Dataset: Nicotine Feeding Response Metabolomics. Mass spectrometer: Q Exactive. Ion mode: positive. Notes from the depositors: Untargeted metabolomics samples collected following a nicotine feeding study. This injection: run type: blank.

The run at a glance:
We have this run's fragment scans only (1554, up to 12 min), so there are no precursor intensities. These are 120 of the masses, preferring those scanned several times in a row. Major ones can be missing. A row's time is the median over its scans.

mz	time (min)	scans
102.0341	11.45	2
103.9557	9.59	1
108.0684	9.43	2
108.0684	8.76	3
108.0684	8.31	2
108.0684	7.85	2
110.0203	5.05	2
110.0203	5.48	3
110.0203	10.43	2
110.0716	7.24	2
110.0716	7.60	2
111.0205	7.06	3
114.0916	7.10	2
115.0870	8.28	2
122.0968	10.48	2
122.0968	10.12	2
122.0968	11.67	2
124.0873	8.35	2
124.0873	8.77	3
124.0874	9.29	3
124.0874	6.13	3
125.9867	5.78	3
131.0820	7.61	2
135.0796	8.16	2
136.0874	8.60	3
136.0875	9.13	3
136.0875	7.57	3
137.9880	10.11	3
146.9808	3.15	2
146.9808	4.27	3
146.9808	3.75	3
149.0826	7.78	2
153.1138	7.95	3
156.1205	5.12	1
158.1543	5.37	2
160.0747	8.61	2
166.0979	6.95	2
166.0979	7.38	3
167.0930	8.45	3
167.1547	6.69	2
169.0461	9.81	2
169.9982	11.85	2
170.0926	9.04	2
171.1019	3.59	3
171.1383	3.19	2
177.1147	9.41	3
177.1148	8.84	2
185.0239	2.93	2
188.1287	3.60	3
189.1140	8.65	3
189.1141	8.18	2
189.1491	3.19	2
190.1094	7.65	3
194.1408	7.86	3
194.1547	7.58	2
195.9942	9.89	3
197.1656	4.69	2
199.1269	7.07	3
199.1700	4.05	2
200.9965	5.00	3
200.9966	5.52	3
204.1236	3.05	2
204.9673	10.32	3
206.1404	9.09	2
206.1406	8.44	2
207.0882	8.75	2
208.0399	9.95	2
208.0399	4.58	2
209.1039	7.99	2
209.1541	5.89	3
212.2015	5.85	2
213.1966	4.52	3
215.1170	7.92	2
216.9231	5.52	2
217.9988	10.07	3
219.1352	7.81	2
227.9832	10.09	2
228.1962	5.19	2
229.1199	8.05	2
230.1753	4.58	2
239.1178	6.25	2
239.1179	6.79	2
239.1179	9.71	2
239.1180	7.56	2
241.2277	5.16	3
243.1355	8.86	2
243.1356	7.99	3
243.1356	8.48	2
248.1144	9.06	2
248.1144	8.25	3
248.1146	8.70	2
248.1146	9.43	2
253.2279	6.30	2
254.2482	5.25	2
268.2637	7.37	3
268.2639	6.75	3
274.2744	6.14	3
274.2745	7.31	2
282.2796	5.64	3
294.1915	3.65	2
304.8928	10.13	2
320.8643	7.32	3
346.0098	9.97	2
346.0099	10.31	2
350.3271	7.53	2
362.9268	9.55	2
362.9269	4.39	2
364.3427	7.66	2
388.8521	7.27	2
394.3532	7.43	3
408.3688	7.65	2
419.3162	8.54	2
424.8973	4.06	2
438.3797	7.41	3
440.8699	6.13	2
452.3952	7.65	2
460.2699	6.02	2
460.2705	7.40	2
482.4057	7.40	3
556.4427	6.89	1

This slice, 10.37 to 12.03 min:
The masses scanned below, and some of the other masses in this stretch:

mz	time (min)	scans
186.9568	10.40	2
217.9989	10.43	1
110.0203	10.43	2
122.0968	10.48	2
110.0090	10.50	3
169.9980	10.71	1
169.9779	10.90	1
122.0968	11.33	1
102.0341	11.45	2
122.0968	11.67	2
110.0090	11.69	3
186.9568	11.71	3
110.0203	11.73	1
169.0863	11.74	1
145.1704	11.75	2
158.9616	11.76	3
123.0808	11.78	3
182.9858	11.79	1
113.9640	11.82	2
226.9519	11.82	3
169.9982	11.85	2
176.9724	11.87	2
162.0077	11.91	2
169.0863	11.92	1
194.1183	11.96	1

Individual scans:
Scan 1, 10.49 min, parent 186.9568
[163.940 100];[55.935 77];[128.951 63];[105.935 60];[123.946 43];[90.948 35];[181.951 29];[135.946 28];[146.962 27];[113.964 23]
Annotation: Reads as inorganic or metal-containing ion. Confidence 0.80.

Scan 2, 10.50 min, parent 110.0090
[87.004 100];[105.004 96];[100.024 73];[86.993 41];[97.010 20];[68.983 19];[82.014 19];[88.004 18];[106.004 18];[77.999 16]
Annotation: Probably not a sample metabolite as such: magnesium adduct ion, MgC3H4NO2+. Confidence 0.94.

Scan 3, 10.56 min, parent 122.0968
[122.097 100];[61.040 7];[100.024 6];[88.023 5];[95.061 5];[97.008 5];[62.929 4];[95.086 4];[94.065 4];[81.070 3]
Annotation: Ion formula probably C8H12N+.

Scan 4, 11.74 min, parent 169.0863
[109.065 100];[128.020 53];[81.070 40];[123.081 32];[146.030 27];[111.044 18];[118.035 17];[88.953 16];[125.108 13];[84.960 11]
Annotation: C9H13O3+; most likely C9H12O3 as [M+H]+. No structure assigned. Confidence 0.87.
Fragment ions:
- 81.070 C6H9+
- 109.065 C7H9O+
- 111.044 C6H7O2+
- 123.081 C8H11O+
Possible structures for C9H12O3 [M+H]+ (probability):
- 3,5-dimethyl-5-(2-oxopropyl)furan-2-one, CC(=O)CC1(C)C=C(C)C(=O)O1, p=0.15
- 3-methyl-2-(3-oxobutyl)-2H-furan-5-one, CC(=O)CCC1OC(=O)C=C1C, p=0.08
- CC(=O)CCC1=C(C)COC1=O (in silico), p=0.07
- CC(=O)CC1OC(=O)C(C)=C1C (in silico), p=0.03
- something else, p=0.67

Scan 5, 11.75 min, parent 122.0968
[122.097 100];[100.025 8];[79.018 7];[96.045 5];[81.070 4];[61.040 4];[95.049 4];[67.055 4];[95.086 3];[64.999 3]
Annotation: The ion is C8H12N+. This scan alone may not settle the call.

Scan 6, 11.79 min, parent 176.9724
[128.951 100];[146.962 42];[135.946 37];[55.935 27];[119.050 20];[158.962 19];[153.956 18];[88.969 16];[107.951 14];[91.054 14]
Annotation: Reads as inorganic or metal-containing ion. Confidence 0.80.

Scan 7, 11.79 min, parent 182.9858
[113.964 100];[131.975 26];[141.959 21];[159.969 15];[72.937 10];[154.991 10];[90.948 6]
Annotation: Reads as inorganic or metal-containing ion. Confidence 0.80.

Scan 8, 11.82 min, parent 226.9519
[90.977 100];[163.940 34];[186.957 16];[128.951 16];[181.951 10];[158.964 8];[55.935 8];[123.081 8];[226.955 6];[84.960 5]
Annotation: Reads as salt cluster ion. Confidence 0.80.

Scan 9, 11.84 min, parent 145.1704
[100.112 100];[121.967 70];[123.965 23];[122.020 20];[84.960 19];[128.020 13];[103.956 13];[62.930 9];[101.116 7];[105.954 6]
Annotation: C8H21N2+; most likely C8H20N2 as [M+H]+. No structure assigned. Some main peaks are unassigned, so the spectrum may be mixed.

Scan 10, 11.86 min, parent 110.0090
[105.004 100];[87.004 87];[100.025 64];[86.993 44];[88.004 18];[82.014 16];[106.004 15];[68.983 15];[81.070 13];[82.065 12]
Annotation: Probably not a sample metabolite as such: magnesium adduct ion, MgC3H4NO2+. Confidence 0.96.

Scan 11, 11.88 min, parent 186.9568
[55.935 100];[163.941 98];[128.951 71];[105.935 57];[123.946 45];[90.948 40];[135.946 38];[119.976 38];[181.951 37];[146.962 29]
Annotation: Reads as inorganic or metal-containing ion. Confidence 0.80.

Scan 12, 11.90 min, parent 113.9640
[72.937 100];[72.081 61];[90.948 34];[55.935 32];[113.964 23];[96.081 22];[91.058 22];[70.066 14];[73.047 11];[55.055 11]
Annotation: Probably not a sample metabolite as such: iron adduct ion, FeC2H4NO+. This scan alone may not settle the call. Confidence 0.95.

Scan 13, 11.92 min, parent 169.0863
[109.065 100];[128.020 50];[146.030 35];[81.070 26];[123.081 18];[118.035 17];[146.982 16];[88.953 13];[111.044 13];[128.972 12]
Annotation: C9H13O3+; most likely C9H12O3 as [M+H]+. No structure assigned. Confidence 0.88.
Fragment ions:
- 81.070 C6H9+
- 109.065 C7H9O+
- 111.044 C6H7O2+
- 123.081 C8H11O+
Possible structures for C9H12O3 [M+H]+ (probability):
- 3,5-dimethyl-5-(2-oxopropyl)furan-2-one, CC(=O)CC1(C)C=C(C)C(=O)O1, p=0.15
- 3-methyl-2-(3-oxobutyl)-2H-furan-5-one, CC(=O)CCC1OC(=O)C=C1C, p=0.08
- CC(=O)CCC1=C(C)COC1=O (in silico), p=0.07
- CC(=O)CC1OC(=O)C(C)=C1C (in silico), p=0.03
- something else, p=0.67

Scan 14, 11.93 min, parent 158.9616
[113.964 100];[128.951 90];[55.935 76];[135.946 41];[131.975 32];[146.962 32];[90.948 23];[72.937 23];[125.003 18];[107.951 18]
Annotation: Reads as salt cluster ion. Confidence 0.80.

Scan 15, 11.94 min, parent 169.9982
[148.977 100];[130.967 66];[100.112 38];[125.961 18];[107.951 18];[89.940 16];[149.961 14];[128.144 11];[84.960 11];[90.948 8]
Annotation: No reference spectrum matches. No formula scored well.

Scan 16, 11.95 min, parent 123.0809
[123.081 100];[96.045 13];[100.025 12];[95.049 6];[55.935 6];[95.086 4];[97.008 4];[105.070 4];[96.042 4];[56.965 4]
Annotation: C8H11O+; most likely C8H10O as [M+H]+. No structure assigned.

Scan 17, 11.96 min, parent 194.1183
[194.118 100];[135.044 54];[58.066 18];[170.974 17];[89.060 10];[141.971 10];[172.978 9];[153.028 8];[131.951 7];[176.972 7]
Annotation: Ion formula probably C11H16NO2+. Confidence 0.66.
Fragment ions:
- 58.066 C3H8N+
- 135.044 C8H7O2+
- 194.118 C11H16NO2+ precursor
Possible structures for C11H16NO2 [M]+ (probability):
- (3-carboxyphenyl)methyl-trimethylazanium, C[N+](C)(C)Cc1cccc(C(=O)O)c1, p=0.28
- (4-carboxyphenyl)methyl-trimethylazanium, C[N+](C)(C)Cc1ccc(C(=O)O)cc1, p=0.05
- something else, p=0.67

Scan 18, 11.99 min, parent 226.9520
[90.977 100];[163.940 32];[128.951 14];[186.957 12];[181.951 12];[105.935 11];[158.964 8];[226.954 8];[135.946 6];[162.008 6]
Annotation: Reads as salt cluster ion. Confidence 0.80.

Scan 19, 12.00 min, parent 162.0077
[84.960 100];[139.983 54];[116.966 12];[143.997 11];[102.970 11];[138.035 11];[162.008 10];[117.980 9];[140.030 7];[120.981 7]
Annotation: Reads as inorganic or metal-containing ion. Confidence 0.80.

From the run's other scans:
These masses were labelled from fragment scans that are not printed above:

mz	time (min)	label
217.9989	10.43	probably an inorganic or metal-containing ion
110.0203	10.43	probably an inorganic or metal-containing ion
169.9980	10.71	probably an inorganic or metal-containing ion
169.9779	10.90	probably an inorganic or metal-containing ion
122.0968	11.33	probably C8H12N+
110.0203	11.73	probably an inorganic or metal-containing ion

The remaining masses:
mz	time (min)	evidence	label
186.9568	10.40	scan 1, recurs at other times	probably an inorganic or metal-containing ion (perhaps background, or a peak's tail)
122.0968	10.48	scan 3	tentatively C8H12N+
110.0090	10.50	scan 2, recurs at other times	probably a magnesium adduct ion (perhaps background, or a peak's tail)
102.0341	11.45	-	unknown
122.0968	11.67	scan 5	probably C8H12N+
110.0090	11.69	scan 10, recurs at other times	probably a magnesium adduct ion (perhaps background, or a peak's tail)
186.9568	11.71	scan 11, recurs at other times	probably an inorganic or metal-containing ion (perhaps background, or a peak's tail)
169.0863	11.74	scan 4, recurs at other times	probably C9H12O3 [M+H]+ (perhaps background, or a peak's tail)
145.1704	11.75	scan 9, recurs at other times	probably C8H20N2 [M+H]+ (the spectrum may be mixed) (perhaps background, or a peak's tail)
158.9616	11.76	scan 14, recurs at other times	probably a salt cluster ion (perhaps background, or a peak's tail)
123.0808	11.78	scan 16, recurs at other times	probably C8H10O [M+H]+ (perhaps background, or a peak's tail)
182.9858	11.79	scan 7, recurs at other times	probably an inorganic or metal-containing ion (perhaps background, or a peak's tail)
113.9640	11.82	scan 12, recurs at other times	probably an iron adduct ion (perhaps background, or a peak's tail)
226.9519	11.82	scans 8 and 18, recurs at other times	probably a salt cluster ion (perhaps background, or a peak's tail)
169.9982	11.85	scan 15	unknown
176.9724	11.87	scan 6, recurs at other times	probably an inorganic or metal-containing ion (perhaps background, or a peak's tail)
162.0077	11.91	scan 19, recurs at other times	probably an inorganic or metal-containing ion (perhaps background, or a peak's tail)
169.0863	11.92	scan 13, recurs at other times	probably C9H12O3 [M+H]+ (perhaps background, or a peak's tail)
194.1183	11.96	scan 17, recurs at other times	tentatively C11H16NO2+ (perhaps background, or a peak's tail)